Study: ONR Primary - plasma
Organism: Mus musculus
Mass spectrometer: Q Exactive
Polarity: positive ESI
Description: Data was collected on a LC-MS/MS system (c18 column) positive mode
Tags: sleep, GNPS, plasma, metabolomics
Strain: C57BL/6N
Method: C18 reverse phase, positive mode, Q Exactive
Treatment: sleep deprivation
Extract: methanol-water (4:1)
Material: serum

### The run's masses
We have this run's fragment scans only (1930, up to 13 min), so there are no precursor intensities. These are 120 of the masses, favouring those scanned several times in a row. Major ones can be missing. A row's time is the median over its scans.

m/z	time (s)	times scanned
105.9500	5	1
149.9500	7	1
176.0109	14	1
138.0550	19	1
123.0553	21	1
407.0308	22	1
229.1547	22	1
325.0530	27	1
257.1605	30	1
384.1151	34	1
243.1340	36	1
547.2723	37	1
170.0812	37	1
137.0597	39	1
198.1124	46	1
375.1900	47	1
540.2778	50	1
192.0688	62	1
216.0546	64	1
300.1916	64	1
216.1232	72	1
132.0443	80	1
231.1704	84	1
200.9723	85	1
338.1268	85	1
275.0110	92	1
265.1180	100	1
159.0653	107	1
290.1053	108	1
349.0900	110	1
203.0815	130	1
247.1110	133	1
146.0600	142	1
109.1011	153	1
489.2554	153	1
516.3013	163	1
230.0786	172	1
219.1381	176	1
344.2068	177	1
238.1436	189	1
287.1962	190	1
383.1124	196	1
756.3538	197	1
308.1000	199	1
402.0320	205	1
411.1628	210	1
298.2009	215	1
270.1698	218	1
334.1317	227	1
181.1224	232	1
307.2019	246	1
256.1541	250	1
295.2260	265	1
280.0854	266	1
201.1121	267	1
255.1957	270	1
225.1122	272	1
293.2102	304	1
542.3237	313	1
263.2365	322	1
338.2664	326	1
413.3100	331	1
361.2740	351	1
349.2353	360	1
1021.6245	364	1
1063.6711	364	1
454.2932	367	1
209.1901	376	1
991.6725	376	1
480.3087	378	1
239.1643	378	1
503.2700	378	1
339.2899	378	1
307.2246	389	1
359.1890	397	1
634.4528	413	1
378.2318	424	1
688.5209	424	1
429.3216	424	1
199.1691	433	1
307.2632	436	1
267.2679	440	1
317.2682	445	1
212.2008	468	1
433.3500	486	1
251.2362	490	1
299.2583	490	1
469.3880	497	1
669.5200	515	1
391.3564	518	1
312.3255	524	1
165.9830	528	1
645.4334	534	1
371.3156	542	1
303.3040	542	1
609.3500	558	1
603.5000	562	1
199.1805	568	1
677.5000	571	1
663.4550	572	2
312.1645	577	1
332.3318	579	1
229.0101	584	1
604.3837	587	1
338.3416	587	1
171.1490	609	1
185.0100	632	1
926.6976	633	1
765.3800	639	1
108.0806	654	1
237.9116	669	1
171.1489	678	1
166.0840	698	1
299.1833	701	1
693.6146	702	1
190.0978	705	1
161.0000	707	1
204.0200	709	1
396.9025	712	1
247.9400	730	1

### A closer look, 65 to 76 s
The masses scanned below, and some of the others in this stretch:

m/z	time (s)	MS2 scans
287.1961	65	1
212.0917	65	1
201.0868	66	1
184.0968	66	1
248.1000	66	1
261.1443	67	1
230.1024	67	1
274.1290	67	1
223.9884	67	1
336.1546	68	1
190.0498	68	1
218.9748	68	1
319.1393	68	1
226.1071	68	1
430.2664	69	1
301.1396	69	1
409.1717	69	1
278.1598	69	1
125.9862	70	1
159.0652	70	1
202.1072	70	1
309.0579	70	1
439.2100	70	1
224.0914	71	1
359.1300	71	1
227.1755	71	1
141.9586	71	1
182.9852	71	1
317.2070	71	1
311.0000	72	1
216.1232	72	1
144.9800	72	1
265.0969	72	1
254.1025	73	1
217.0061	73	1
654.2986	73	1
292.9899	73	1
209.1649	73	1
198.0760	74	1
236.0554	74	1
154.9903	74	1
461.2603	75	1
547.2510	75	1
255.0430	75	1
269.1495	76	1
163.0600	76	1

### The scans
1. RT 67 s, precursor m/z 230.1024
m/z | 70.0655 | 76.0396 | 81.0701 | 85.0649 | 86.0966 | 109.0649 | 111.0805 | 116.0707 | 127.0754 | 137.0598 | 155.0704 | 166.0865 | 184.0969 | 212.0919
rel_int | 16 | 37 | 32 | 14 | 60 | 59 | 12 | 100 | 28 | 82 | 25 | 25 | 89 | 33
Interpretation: C10H16NO5+; most likely C10H15NO5 as [M+H]+. No structure assigned. Class: Carboxylic acids and derivatives.
Peak formulas, by exact mass:
- 212.0919 C10H14NO4+
- 184.0969 C9H14NO3+
- 166.0865 C9H12NO2+
- 155.0704 C8H11O3+
- 137.0598 C8H9O2+
- 127.0754 C7H11O2+
- 116.0707 C5H10NO2+
- 111.0805 C7H11O+
- 109.0649 C7H9O+
- 86.0966 C5H12N+
- 85.0649 C5H9O+
- 81.0701 C6H9+
- 76.0396 C2H6NO2+
- 70.0655 C4H8N+

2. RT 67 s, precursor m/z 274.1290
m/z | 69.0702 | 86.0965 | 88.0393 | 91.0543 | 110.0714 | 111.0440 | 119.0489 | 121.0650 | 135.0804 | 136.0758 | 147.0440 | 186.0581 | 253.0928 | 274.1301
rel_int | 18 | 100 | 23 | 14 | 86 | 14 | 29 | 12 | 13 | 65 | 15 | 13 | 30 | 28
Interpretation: By mass alone: 136.0758 C8H10NO+, 135.0804 C9H11O+, 121.0650 C8H9O+, 111.0440 C6H7O2+, 110.0714 C5H8N3+, 91.0543 C7H7+, 88.0393 C3H6NO2+, 86.0965 C5H12N+, 69.0702 C5H9+. No confident formula. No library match.

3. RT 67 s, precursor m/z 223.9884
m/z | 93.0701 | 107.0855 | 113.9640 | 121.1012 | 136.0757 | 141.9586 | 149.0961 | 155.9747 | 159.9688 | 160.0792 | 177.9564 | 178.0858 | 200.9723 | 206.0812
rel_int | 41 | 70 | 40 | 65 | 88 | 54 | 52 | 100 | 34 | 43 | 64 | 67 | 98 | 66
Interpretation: Reads as iron adduct ion (FeC7H8N2O3+). A better scan would help confirm this.

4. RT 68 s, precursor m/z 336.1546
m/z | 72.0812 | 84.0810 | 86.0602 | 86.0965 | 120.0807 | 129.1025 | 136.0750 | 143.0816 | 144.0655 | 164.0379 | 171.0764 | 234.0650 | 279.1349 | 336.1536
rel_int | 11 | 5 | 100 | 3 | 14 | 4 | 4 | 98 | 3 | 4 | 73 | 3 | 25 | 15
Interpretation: C16H22N3O5+; most likely C16H21N3O5 as [M+H]+. No structure assigned. Class: Carboxylic acids and derivatives.
Possible structures for C16H21N3O5 [M+H]+ (probability):
- O=C(CNC(=O)C1CC(O)CN1)NC(Cc1ccccc1)C(=O)O (in silico) 0.22
- other 0.78
Peak formulas, by exact mass:
- 336.1536 C16H22N3O5+ precursor
- 279.1349 C14H19N2O4+
- 171.0764 C7H11N2O3+
- 143.0816 C6H11N2O2+
- 129.1025 C6H13N2O+
- 120.0807 C8H10N+
- 86.0602 C4H8NO+
- 84.0810 C5H10N+
- 72.0812 C4H10N+

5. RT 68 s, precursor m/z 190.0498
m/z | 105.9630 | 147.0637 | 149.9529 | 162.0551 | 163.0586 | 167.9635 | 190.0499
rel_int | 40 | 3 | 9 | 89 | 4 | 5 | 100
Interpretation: Tentatively Kynurenic acid, O=C(O)c1cc(=O)c2ccccc2[nH]1 (C10H7NO3, [M+H]+).
Possible structures for C10H7NO3 [M+H]+ (probability):
- Kynurenic acid, O=C(O)c1cc(=O)c2ccccc2[nH]1 0.51
- 8-hydroxy-2-quinolinecarboxylic acid, O=C(O)c1ccc2cccc(O)c2n1 0.07
- other 0.42
Peak formulas, by exact mass:
- 190.0499 C10H8NO3+ precursor
- 162.0551 C9H8NO2+

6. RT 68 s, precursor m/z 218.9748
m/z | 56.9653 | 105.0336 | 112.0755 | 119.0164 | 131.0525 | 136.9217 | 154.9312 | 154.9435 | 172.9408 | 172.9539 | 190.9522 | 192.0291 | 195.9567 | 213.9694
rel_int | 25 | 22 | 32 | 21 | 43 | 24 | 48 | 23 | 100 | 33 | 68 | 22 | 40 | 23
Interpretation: Reads as inorganic or metal-containing ion. A better scan would help confirm this.

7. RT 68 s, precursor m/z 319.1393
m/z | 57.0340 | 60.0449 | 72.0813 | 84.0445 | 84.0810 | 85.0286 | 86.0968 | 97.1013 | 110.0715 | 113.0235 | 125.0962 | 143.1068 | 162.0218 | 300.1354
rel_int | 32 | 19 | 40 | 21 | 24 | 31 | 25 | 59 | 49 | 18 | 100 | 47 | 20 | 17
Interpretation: Neutral losses: C6H8O6 to 143.1068. By mass alone: 143.1068 C8H15O2+, 125.0962 C8H13O+, 113.0235 C5H5O3+, 110.0715 C5H8N3+, 97.1013 C7H13+, 86.0968 C5H12N+, 85.0286 C4H5O2+, 84.0810 C5H10N+, 84.0445 C4H6NO+, 72.0813 C4H10N+, 60.0449 C2H6NO+, 57.0340 C3H5O+. No confident formula. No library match.

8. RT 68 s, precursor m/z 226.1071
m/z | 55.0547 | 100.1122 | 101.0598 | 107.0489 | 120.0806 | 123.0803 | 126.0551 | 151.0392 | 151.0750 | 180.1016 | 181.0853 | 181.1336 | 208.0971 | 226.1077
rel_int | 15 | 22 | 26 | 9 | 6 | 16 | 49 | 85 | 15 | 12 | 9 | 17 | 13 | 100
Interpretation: C11H16NO4+; most likely C11H15NO4 as [M+H]+. No structure assigned.
Peak formulas, by exact mass:
- 226.1077 C11H16NO4+ precursor
- 208.0971 C11H14NO3+
- 181.0853 C10H13O3+
- 180.1016 C10H14NO2+
- 151.0750 C9H11O2+
- 151.0392 C8H7O3+
- 126.0551 C6H8NO2+
- 123.0803 C8H11O+
- 120.0806 C8H10N+
- 107.0489 C7H7O+
- 101.0598 C5H9O2+
- 55.0547 C4H7+

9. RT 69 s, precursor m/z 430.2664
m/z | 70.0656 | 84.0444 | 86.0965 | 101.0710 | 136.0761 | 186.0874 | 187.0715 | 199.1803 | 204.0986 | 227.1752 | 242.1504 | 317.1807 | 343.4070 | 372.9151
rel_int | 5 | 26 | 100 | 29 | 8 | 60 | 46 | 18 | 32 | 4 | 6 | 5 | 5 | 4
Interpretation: Ion formula probably C19H36N5O6+. Another ion of the same compound would help confirm this.
Peak formulas, by exact mass:
- 317.1807 C13H25N4O5+
- 242.1504 C11H20N3O3+
- 204.0986 C7H14N3O4+
- 199.1803 C11H23N2O+
- 187.0715 C7H11N2O4+
- 186.0874 C7H12N3O3+
- 136.0761 C8H10NO+
- 101.0710 C4H9N2O+
- 86.0965 C5H12N+
- 84.0444 C4H6NO+
- 70.0656 C4H8N+

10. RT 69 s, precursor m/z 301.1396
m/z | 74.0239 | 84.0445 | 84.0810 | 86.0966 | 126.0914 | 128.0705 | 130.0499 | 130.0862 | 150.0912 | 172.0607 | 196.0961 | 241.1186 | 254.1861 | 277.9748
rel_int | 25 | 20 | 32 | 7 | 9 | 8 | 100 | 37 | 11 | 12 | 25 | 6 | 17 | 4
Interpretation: C13H21N2O6+; most likely C13H20N2O6 as [M+H]+. No structure assigned. Class: Carboxylic acids and derivatives.
Peak formulas, by exact mass:
- 241.1186 C11H17N2O4+
- 196.0961 C10H14NO3+
- 172.0607 C7H10NO4+
- 150.0912 C9H12NO+
- 130.0862 C6H12NO2+
- 130.0499 C5H8NO3+
- 128.0705 C6H10NO2+
- 126.0914 C7H12NO+
- 86.0966 C5H12N+
- 84.0810 C5H10N+
- 84.0445 C4H6NO+
- 74.0239 C2H4NO2+

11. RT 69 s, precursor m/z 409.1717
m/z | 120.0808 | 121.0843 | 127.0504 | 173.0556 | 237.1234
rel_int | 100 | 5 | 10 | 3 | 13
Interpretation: By mass alone: 127.0504 C5H7N2O2+, 120.0808 C8H10N+. Ranked ion formulas (unconfirmed): C18H25N4O7+ 0.38. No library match.

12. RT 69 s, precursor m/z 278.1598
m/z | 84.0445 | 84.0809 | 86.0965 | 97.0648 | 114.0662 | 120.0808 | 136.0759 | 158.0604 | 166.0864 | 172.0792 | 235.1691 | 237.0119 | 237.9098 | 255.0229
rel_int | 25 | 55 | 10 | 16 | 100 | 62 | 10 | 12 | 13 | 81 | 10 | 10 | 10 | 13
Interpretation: By mass alone: 114.0662 C4H8N3O+, 97.0648 C6H9O+, 86.0965 C5H12N+, 84.0809 C5H10N+, 84.0445 C4H6NO+. No confident formula. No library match.

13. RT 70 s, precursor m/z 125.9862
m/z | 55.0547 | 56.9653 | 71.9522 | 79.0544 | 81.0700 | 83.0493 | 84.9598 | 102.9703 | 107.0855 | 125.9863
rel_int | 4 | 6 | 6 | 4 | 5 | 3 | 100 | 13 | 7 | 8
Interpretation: Reads as calcium adduct ion (CaC3H4NO2+).

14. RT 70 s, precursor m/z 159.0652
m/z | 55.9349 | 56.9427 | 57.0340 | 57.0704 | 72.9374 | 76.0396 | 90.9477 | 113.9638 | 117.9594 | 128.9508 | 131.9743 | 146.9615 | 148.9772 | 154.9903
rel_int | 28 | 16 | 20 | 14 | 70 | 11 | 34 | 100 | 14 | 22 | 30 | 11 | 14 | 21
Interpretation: Ion formula probably C7H11O4+. The call may need more than this one scan. Some main peaks are unassigned, so the spectrum may be mixed.

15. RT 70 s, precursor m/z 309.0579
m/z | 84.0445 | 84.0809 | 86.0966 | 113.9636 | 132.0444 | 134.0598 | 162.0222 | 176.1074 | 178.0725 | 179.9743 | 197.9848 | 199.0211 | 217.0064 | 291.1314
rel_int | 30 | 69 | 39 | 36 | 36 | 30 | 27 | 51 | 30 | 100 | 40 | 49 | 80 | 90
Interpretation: By mass alone: 86.0966 C5H12N+, 84.0809 C5H10N+, 84.0445 C4H6NO+. No confident formula. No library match.

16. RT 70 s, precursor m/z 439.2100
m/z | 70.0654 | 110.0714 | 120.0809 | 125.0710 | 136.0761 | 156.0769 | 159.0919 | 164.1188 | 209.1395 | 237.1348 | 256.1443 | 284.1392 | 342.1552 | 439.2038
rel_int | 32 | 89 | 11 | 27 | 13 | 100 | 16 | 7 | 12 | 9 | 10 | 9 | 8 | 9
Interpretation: By mass alone: 159.0919 C10H11N2+, 156.0769 C6H10N3O2+, 136.0761 C8H10NO+, 125.0710 C6H9N2O+, 120.0809 C8H10N+, 110.0714 C5H8N3+, 70.0654 C4H8N+. No confident formula. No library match.

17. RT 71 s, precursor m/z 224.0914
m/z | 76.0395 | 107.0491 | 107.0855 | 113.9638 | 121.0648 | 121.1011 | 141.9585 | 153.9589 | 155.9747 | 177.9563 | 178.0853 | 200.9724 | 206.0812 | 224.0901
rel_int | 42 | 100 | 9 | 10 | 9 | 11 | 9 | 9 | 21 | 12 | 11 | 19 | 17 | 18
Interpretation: Likely 2-[3-(4-hydroxyphenyl)propanoylamino]acetic acid, O=C(O)CNC(=O)CCc1ccc(O)cc1 (C11H13NO4, [M+H]+). Class: Carboxylic acids and derivatives.
Possible structures for C11H13NO4 [M+H]+ (probability):
- 2-[3-(4-hydroxyphenyl)propanoylamino]acetic acid, O=C(O)CNC(=O)CCc1ccc(O)cc1 0.70
- other 0.30
Peak formulas, by exact mass:
- 224.0901 C11H14NO4+ precursor
- 206.0812 C11H12NO3+
- 121.1011 C9H13+
- 121.0648 C8H9O+ (piece *CCc1ccc(O)cc1)
- 107.0855 C8H11+
- 107.0491 C7H7O+ hydroxybenzyl
- 76.0395 C2H6NO2+

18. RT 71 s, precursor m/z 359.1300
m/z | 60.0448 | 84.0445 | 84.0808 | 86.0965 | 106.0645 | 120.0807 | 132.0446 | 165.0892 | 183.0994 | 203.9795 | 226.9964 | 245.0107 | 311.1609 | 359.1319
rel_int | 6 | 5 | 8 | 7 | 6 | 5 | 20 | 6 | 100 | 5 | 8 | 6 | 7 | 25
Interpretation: By mass alone: 106.0645 C7H8N+, 86.0965 C5H12N+, 84.0808 C5H10N+, 84.0445 C4H6NO+, 60.0448 C2H6NO+. No confident formula. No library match.

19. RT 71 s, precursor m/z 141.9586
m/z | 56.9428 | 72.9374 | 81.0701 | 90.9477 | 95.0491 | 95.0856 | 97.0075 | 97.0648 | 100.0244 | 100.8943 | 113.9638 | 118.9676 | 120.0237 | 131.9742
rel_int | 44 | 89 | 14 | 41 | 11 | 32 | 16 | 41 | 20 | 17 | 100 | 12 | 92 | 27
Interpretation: Reads as iron adduct ion (FeC3H4NO2+).

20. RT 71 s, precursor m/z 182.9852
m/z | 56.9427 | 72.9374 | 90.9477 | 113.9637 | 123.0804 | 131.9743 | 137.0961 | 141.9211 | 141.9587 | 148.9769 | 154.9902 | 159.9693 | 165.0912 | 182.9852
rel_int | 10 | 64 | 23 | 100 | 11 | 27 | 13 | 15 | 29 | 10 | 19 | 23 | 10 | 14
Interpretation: Reads as inorganic or metal-containing ion.

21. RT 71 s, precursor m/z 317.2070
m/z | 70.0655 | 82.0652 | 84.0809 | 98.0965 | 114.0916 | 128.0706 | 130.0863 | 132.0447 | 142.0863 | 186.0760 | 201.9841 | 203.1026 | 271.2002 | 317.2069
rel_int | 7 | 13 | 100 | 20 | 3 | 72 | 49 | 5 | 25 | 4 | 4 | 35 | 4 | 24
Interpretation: C15H29N2O5+; most likely C15H28N2O5 as [M+H]+. No structure assigned. Class: Carboxylic acids and derivatives.
Peak formulas, by exact mass:
- 317.2069 C15H29N2O5+ precursor
- 203.1026 C8H15N2O4+
- 186.0760 C8H12NO4+
- 142.0863 C7H12NO2+
- 132.0447 C8H6NO+
- 130.0863 C6H12NO2+
- 128.0706 C6H10NO2+
- 98.0965 C6H12N+
- 84.0809 C5H10N+
- 82.0652 C5H8N+
- 70.0655 C4H8N+

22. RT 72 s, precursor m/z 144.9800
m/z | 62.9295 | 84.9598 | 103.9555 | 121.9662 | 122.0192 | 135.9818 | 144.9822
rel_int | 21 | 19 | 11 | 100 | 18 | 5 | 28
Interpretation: Reads as inorganic or metal-containing ion.

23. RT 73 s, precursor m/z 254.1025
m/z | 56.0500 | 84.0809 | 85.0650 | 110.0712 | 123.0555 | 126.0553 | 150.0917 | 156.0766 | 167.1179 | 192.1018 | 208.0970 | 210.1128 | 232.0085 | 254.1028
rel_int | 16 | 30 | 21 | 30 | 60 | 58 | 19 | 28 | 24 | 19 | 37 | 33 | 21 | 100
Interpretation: Ion formula probably C12H16NO5+.
Peak formulas, by exact mass:
- 254.1028 C12H16NO5+ precursor
- 210.1128 C11H16NO3+
- 208.0970 C11H14NO3+
- 192.1018 C11H14NO2+
- 150.0917 C9H12NO+
- 126.0553 C6H8NO2+
- 85.0650 C5H9O+
- 84.0809 C5H10N+
- 56.0500 C3H6N+

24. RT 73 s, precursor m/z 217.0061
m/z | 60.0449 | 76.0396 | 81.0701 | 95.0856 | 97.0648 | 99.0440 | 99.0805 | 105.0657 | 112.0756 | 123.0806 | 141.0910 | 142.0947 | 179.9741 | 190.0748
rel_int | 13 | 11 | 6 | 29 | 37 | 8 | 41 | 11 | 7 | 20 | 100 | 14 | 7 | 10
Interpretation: No confident formula. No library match.

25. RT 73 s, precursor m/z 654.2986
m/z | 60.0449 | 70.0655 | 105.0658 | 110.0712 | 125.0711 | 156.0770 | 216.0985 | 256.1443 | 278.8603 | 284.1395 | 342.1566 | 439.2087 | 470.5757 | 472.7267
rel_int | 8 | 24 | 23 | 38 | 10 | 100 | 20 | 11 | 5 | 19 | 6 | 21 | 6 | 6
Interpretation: By mass alone: 156.0770 C6H10N3O2+, 125.0711 C6H9N2O+, 110.0712 C5H8N3+, 105.0658 C3H9N2O2+, 70.0655 C4H8N+, 60.0449 C2H6NO+. No confident formula. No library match.

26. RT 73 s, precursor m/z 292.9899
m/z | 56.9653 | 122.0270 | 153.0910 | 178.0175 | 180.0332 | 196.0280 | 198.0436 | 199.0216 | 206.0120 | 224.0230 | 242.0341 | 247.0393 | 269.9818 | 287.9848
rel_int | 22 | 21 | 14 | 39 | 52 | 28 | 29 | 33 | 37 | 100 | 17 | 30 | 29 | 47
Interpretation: No confident formula. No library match.

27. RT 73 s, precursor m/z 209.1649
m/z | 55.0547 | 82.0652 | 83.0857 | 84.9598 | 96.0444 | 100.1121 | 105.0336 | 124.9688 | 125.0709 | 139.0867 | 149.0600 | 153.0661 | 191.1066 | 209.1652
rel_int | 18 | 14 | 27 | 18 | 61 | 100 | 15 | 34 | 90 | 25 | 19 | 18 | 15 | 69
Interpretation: Ion formula probably C12H21N2O+.
Possible structures for C12H20N2O [M+H]+ (probability):
- CN(C)CCCCNc1ccc(O)cc1 (in silico) 0.10
- other 0.90
Peak formulas, by exact mass:
- 209.1652 C12H21N2O+ precursor
- 139.0867 C7H11N2O+
- 125.0709 C6H9N2O+
- 105.0336 C7H5O+
- 100.1121 C6H14N+
- 96.0444 C5H6NO+
- 83.0857 C6H11+
- 82.0652 C5H8N+
- 55.0547 C4H7+

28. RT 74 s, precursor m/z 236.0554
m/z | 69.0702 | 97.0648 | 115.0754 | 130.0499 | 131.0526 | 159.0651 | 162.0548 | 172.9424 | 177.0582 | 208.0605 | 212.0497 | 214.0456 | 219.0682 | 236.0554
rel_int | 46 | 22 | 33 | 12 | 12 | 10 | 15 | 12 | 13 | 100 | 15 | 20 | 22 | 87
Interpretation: C11H10NO5+; most likely C11H9NO5 as [M+H]+. No structure assigned.

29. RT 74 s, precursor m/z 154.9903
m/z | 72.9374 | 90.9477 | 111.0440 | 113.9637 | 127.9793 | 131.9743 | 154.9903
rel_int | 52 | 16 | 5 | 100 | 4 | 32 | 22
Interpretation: Reads as inorganic or metal-containing ion.

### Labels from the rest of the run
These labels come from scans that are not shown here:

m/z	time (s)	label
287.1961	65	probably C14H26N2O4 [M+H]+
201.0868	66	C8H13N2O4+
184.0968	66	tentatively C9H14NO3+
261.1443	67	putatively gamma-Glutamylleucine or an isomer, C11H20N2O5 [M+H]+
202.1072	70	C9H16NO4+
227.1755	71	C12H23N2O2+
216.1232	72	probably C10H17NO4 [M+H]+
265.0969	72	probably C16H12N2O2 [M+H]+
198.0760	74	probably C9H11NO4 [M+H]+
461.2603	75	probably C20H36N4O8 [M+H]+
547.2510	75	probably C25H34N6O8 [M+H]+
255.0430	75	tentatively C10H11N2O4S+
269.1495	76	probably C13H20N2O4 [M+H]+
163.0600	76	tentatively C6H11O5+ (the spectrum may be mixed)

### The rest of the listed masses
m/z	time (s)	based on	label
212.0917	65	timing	probably [M+H-H2O]+ of the molecule that gives 230.1024 (C10H15NO5)
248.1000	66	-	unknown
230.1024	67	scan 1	probably C10H15NO5 [M+H]+
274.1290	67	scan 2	unknown
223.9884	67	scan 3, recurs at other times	probably an iron adduct ion (perhaps background, or a peak's tail)
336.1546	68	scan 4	probably C16H21N3O5 [M+H]+
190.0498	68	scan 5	tentatively Kynurenic acid, C10H7NO3 [M+H]+
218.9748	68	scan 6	probably an inorganic or metal-containing ion
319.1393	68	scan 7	unknown
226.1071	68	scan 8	probably C11H15NO4 [M+H]+
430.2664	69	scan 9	tentatively C19H36N5O6+
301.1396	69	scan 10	probably C13H20N2O6 [M+H]+
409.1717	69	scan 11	unknown
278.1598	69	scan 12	unknown
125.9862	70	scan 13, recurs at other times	probably a calcium adduct ion (perhaps background, or a peak's tail)
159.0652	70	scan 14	tentatively C7H11O4+ (the spectrum may be mixed)
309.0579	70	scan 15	unknown
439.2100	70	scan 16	unknown
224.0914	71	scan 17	likely 2-[3-(4-hydroxyphenyl)propanoylamino]acetic acid, C11H13NO4 [M+H]+
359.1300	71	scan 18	unknown
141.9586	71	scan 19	probably an iron adduct ion
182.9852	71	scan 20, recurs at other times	probably an inorganic or metal-containing ion (perhaps background, or a peak's tail)
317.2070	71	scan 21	probably C15H28N2O5 [M+H]+
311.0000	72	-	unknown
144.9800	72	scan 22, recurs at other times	probably an inorganic or metal-containing ion (perhaps background, or a peak's tail)
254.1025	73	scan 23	tentatively C12H16NO5+
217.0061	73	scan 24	unknown
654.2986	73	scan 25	unknown
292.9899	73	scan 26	unknown
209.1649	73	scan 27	tentatively C12H21N2O+
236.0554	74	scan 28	probably C11H9NO5 [M+H]+
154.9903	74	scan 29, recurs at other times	probably an inorganic or metal-containing ion (perhaps background, or a peak's tail)

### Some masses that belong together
- At 67 s, 2 masses probably come from one molecule, C10H15NO5: 230.1024 [M+H]+ and 212.0917 [M+H-H2O]+.